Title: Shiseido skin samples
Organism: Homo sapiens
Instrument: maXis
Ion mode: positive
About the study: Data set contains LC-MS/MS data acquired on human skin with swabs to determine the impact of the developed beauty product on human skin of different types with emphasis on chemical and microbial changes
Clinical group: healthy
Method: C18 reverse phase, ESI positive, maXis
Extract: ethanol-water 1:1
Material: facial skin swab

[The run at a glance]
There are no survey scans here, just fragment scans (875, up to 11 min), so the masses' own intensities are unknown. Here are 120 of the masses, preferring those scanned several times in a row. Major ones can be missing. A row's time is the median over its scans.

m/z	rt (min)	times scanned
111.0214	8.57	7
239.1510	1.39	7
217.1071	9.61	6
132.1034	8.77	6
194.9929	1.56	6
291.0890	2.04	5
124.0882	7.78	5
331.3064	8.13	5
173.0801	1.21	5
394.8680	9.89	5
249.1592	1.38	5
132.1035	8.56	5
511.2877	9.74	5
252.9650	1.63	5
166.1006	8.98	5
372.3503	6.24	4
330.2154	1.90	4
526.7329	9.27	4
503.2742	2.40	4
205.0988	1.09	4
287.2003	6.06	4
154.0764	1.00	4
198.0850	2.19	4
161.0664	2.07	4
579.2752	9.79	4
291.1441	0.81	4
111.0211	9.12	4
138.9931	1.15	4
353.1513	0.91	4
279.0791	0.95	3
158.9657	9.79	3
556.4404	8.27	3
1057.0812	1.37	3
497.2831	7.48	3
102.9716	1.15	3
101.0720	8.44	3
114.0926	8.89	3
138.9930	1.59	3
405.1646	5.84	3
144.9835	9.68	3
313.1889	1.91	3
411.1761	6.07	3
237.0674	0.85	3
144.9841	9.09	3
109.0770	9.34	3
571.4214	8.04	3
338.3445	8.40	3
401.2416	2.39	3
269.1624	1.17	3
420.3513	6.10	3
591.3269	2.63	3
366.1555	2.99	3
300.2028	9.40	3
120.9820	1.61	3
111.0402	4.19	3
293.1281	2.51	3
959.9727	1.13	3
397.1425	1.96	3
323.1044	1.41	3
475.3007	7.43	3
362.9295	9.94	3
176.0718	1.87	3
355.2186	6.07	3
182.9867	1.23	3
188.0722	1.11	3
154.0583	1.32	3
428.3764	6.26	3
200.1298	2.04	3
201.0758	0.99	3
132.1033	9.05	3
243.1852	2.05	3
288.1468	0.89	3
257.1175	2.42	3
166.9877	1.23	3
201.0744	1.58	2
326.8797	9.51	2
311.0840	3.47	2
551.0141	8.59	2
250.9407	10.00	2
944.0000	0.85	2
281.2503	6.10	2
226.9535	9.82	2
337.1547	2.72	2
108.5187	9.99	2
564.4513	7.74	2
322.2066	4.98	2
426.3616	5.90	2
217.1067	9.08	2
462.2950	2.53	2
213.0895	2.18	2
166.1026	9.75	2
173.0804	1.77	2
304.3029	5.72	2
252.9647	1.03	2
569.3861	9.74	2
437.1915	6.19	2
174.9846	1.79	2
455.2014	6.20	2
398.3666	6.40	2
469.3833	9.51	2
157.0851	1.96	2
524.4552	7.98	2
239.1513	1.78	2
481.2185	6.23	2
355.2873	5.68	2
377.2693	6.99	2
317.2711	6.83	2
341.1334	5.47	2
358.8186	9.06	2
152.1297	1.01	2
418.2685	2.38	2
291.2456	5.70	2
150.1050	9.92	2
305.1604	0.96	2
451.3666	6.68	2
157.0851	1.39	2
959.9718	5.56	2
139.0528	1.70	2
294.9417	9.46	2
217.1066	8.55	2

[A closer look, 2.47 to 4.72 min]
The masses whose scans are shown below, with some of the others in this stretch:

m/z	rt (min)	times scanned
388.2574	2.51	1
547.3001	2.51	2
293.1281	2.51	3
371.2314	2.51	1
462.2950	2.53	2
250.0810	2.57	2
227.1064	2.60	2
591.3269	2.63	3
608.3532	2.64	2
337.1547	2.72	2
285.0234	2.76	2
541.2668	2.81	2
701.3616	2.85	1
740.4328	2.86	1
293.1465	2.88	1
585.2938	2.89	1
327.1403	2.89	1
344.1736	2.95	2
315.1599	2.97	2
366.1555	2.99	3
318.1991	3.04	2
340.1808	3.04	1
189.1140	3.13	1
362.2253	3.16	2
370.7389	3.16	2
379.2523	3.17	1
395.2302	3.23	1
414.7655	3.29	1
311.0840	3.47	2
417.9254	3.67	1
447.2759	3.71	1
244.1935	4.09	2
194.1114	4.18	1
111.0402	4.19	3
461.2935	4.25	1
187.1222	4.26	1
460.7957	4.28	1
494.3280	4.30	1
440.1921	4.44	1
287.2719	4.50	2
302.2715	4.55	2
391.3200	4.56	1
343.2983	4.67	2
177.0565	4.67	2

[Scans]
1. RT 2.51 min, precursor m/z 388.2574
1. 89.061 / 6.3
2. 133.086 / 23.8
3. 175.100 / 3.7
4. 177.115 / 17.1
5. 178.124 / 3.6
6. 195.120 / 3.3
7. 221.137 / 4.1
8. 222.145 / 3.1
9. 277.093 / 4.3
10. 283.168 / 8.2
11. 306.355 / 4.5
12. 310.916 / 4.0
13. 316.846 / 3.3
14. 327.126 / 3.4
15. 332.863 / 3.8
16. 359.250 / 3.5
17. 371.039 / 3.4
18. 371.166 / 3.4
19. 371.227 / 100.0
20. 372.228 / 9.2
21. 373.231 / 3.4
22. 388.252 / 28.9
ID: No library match. Ranked ion formulas (unconfirmed): C20H35N3NaO3+, score 0.16. By mass alone: 89.061 C4H9O2+.

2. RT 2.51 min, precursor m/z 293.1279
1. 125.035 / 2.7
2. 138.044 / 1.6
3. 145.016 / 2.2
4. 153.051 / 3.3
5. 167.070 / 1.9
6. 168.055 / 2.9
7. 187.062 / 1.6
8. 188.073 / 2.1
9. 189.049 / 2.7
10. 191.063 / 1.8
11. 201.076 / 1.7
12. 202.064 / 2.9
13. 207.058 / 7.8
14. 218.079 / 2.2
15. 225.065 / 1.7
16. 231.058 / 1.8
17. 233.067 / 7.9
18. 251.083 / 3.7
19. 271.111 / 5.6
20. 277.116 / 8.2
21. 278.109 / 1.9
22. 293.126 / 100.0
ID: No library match. No confident formula. Neutral losses: C3H6 to 251.083, C5H8 to 225.065, C3H9NO2 to 202.064.

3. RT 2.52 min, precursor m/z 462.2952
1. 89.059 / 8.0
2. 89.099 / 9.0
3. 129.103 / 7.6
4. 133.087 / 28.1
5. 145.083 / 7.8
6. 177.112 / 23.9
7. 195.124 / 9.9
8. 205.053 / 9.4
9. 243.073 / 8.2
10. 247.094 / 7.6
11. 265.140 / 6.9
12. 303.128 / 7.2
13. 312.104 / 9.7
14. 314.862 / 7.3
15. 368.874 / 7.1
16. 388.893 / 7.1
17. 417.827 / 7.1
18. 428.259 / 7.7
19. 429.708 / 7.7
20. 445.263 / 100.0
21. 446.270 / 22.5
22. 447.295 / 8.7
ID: Best ion formula, uncertain: C19H44NO11+. Another ion of the same compound would help confirm this. Confidence 0.53.
Fragment ions: m/z 89.059 C4H9O2+; m/z 133.087 C6H13O3+; m/z 177.112 C8H17O4+; m/z 195.124 C8H19O5+; m/z 243.073 C7H15O9+; m/z 247.094 C14H15O4+; m/z 303.128 C10H23O10+; m/z 445.263 C19H41O11+ loss of NH3

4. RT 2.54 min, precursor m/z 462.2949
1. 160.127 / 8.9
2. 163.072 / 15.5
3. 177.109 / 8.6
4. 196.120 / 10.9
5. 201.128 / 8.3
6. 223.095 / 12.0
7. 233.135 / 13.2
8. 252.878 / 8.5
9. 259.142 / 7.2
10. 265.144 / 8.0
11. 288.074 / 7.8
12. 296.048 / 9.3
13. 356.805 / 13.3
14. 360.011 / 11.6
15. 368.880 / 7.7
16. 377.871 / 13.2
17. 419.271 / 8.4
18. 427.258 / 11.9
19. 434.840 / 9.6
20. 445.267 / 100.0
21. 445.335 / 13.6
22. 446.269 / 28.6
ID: C19H44NO11+; most likely C19H40O11 as [M+NH4]+. No structure assigned. Confidence 0.90. Class: Glycerolipids. A better scan would help confirm this.
Fragment ions: m/z 196.120 C7H18NO5+; m/z 201.128 C14H17O+; m/z 223.095 C12H15O4+; m/z 233.135 C18H17+; m/z 427.258 C19H39O10+ loss of H2O + NH3; m/z 445.267 C19H41O11+ loss of NH3

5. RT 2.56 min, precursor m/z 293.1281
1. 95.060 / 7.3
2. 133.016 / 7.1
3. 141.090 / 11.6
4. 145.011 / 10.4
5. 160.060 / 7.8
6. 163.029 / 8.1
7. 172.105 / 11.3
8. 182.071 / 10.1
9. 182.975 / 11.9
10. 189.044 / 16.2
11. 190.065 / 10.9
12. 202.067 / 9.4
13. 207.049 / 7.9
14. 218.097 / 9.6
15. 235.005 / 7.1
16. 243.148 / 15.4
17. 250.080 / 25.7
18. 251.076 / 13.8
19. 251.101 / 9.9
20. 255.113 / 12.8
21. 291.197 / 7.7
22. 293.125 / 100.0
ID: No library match. No confident formula. Neutral losses: C2H5NO2 to 218.097, C3H9NO2 to 202.067.

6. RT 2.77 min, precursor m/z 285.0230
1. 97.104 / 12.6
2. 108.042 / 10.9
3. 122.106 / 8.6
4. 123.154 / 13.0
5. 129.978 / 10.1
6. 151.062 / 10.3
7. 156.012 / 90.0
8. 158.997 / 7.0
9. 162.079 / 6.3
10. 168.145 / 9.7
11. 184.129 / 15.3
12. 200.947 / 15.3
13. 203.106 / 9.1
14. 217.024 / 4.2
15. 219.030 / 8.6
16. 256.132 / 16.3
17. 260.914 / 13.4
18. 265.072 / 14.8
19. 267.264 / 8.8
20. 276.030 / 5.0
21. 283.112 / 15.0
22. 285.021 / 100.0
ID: Tentatively Sulfachloropyridazine, Nc1ccc(S(=O)(=O)Nc2ccc(Cl)nn2)cc1 or a related isomer (C10H9ClN4O2S, [M+H]+).

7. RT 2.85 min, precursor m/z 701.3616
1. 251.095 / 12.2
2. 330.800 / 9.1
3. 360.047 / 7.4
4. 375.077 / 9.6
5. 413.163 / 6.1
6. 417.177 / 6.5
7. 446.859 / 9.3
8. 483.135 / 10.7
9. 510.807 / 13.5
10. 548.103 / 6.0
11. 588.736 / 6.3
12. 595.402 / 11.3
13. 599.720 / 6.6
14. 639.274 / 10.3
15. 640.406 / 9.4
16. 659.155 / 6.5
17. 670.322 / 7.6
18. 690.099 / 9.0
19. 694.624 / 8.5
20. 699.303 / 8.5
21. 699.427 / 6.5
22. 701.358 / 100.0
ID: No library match. No confident formula. Neutral losses: CH5N to 670.322.

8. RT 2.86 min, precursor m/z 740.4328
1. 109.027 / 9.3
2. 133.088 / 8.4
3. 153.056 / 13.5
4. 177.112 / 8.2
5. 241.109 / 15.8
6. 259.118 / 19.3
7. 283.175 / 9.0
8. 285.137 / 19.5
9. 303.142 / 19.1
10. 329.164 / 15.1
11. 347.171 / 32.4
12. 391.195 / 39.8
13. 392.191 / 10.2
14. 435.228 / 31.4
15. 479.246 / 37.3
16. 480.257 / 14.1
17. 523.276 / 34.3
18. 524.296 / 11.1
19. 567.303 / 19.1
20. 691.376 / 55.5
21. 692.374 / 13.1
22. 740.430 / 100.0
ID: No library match. Ranked ion formulas (unconfirmed): C37H62N3O12+, score 0.19.

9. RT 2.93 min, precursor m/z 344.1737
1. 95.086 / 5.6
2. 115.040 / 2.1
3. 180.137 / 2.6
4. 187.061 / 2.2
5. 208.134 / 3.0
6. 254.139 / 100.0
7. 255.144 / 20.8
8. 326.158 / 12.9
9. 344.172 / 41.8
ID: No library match. Ranked ion formulas (unconfirmed): C16H26NO7+, score 0.11. By mass alone: 95.086 C7H11+.

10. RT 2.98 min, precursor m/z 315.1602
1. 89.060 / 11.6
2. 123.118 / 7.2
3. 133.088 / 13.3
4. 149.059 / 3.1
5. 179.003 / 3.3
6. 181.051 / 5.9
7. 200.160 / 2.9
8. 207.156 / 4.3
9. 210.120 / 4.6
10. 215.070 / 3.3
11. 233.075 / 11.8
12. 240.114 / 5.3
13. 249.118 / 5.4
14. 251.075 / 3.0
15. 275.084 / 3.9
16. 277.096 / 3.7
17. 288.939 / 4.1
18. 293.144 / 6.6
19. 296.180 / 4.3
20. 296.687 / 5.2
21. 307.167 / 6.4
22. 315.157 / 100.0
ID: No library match. No confident formula. By mass alone: 123.118 C9H15+, 89.060 C4H9O2+. Possible markers: 89.060 (polyethylene glycol unit).

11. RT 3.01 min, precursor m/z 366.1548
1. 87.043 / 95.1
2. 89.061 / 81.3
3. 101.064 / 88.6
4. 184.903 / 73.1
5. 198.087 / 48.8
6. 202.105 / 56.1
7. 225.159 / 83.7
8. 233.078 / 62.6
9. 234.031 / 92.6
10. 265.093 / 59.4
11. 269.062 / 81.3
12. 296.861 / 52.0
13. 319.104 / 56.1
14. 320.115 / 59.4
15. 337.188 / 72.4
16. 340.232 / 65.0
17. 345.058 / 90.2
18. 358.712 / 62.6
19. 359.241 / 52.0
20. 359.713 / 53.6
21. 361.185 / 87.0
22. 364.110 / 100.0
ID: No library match. No confident formula. Neutral losses: C2H6O to 320.115. By mass alone: 89.061 C4H9O2+, 87.043 C4H7O2+. Possible markers: 89.061 (polyethylene glycol unit).

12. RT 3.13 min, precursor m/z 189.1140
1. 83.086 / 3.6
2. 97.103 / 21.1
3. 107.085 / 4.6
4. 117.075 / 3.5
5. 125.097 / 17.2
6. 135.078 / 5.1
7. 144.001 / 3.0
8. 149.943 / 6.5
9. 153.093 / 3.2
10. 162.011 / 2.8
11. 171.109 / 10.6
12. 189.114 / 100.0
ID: C9H17O4+; most likely C9H16O4 as [M+H]+. No structure assigned. Confidence 0.96.
Fragment ions: m/z 83.086 C6H11+; m/z 97.103 C7H13+ loss of C2H4O4; m/z 107.085 C8H11+; m/z 125.097 C8H13O+ loss of CH2O2 + H2O; m/z 189.114 C9H17O4+ precursor
Candidates for C9H16O4 [M+H]+, with the chance of each: Azelaic acid, O=C(O)CCCCCCCC(=O)O, p=0.35; other, p=0.65

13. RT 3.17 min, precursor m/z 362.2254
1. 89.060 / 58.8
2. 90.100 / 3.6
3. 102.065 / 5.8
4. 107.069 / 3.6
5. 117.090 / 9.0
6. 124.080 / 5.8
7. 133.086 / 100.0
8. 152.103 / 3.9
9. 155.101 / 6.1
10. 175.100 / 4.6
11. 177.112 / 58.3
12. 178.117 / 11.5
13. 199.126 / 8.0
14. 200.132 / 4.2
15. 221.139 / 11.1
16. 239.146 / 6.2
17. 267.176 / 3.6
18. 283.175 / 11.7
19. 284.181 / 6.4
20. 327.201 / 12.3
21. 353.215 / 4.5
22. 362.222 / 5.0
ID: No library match. No confident formula. By mass alone: 102.065 C3H8N3O+, 89.060 C4H9O2+. Possible markers: 89.060 (polyethylene glycol unit).

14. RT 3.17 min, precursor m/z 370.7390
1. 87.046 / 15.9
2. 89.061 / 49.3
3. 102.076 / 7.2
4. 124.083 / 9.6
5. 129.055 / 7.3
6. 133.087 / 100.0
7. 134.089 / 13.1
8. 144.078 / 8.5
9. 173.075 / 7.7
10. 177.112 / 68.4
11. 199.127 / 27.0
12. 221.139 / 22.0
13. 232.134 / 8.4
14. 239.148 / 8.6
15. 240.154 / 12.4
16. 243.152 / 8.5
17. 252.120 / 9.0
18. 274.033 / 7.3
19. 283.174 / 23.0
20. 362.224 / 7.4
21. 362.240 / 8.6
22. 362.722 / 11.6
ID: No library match. No confident formula. By mass alone: 89.061 C4H9O2+, 87.046 C4H7O2+. Possible markers: 89.061 (polyethylene glycol unit).

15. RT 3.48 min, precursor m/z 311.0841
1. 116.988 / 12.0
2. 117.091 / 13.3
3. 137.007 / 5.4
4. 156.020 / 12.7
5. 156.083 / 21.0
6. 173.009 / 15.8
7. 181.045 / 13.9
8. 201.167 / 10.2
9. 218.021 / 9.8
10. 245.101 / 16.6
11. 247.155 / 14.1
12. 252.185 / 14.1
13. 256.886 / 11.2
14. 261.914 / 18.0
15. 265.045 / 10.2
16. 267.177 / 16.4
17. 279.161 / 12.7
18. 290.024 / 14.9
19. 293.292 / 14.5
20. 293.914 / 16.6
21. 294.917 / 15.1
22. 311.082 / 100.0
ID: Ion formula C12H15N4O4S+; adduct and structure open. A better scan would help confirm this.

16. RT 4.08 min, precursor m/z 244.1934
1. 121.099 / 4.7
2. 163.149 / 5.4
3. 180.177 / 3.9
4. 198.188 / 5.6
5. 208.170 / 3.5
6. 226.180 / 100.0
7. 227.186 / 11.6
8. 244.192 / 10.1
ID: C13H26NO3+; most likely C13H25NO3 as [M+H]+. No structure assigned. Confidence 0.98.
Fragment ions: m/z 163.149 C12H19+; m/z 198.188 C12H24NO+ loss of CH2O2; m/z 226.180 C13H24NO2+ loss of H2O; m/z 244.192 C13H26NO3+ precursor

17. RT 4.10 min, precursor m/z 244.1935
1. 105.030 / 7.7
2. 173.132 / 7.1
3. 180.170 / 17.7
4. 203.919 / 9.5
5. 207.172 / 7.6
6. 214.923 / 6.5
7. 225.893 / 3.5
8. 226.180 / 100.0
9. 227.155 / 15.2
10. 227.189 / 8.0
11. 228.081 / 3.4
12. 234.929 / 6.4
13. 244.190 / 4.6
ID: C13H26NO3+; most likely C13H25NO3 as [M+H]+. No structure assigned. A better scan would help confirm this. Confidence 0.93.
Fragment ions: m/z 173.132 C13H17+; m/z 226.180 C13H24NO2+ loss of H2O; m/z 244.190 C13H26NO3+ precursor

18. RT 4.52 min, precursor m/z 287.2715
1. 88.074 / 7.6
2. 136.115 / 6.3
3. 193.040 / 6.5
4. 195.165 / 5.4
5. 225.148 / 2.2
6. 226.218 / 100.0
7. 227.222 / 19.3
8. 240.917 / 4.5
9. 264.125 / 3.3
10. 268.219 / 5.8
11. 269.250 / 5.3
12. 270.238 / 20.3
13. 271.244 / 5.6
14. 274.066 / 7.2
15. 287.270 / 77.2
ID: C16H35N2O2+; most likely C16H34N2O2 as [M+H]+. No structure assigned. A better scan would help confirm this. Confidence 0.81.
Fragment ions: m/z 226.218 C14H28NO+ loss of C2H7NO; m/z 287.270 C16H35N2O2+ precursor
Candidates for C16H34N2O2 [M+H]+, with the chance of each: N-[2-(2-hydroxyethylamino)ethyl]dodecanamide, CCCCCCCCCCCC(=O)NCCNCCO, p=0.32; other, p=0.68

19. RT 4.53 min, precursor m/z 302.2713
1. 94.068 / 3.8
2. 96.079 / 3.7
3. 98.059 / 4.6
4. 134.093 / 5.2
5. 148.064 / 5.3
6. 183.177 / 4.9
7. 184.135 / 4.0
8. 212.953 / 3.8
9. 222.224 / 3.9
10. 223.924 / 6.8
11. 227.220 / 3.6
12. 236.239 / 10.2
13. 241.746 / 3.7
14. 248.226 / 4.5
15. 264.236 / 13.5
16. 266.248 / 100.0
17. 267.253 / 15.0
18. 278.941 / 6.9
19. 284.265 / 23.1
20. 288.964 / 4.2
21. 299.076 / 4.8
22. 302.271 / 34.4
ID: Best ion formula, uncertain: C17H36NO3+. A better scan would help confirm this. Confidence 0.70.
Fragment ions: m/z 98.059 C5H8NO+; m/z 236.239 C16H30N+; m/z 266.248 C17H32NO+ loss of 2 H2O; m/z 302.271 C17H36NO3+ precursor

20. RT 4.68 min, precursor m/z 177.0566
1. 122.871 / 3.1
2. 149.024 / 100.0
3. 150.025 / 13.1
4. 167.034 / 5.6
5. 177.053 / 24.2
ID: Ion formula C10H9O3+; adduct and structure open. A better scan would help confirm this. Confidence 0.96.
Fragment ions: m/z 149.024 C8H5O3+ loss of C2H4; m/z 177.053 C10H9O3+ precursor
Candidates for C10H10O4 [M+H-H2O]+, with the chance of each: Monoethyl phthalate, CCOC(=O)c1ccccc1C(=O)O, p=0.32; other, p=0.68

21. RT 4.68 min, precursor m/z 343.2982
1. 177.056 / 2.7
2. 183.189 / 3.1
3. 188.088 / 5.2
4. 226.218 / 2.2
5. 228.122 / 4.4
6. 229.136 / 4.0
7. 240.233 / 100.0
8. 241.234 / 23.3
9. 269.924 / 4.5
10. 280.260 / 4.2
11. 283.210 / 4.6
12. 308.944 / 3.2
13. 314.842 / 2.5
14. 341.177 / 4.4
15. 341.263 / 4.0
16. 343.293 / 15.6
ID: Best ion formula, uncertain: C19H39N2O3+. A better scan would help confirm this. Confidence 0.86.
Fragment ions: m/z 240.233 C15H30NO+; m/z 343.293 C19H39N2O3+ precursor

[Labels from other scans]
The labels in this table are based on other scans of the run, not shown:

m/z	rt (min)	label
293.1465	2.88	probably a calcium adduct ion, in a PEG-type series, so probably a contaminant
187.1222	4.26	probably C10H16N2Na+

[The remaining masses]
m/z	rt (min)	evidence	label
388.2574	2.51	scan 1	unknown
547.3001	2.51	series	likely an ethoxylated polymer, in a series 44.026 Da apart in neutral mass
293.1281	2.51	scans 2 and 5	unknown
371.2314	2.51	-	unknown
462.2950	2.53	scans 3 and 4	probably C19H40O11 [M+NH4]+
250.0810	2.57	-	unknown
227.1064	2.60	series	likely an ethoxylated polymer, in a series 44.026 Da apart in neutral mass
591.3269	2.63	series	likely an ethoxylated polymer, in a series 44.026 Da apart in neutral mass
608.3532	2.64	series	likely an ethoxylated polymer, in a series 44.026 Da apart in neutral mass
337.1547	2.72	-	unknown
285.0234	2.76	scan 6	tentatively Sulfachloropyridazine or an isomer, C10H9ClN4O2S [M+H]+, often an added standard
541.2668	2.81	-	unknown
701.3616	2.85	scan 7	unknown
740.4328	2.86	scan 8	unknown
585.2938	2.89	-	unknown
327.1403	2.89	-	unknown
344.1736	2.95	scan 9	unknown
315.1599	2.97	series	likely an ethoxylated polymer, in a series 44.026 Da apart in neutral mass
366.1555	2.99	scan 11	unknown
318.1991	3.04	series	likely an ethoxylated polymer, in a series 44.026 Da apart in neutral mass
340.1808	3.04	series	likely an ethoxylated polymer, in a series 44.026 Da apart in neutral mass
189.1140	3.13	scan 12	probably C9H16O4 [M+H]+
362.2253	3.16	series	likely an ethoxylated polymer, in a series 44.026 Da apart in neutral mass
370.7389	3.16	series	likely an ethoxylated polymer, in a series 44.026 Da apart in neutral mass
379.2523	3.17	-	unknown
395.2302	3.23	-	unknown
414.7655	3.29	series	likely an ethoxylated polymer, in a series 44.026 Da apart in neutral mass
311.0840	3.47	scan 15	probably C12H15N4O4S+
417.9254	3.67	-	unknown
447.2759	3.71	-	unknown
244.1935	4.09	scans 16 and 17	probably C13H25NO3 [M+H]+
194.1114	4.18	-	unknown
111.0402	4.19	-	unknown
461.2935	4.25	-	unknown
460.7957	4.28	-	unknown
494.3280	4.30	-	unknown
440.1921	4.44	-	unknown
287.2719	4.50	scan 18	probably C16H34N2O2 [M+H]+
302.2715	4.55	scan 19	tentatively C17H36NO3+
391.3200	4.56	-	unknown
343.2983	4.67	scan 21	tentatively C19H39N2O3+
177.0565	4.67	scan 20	probably C10H9O3+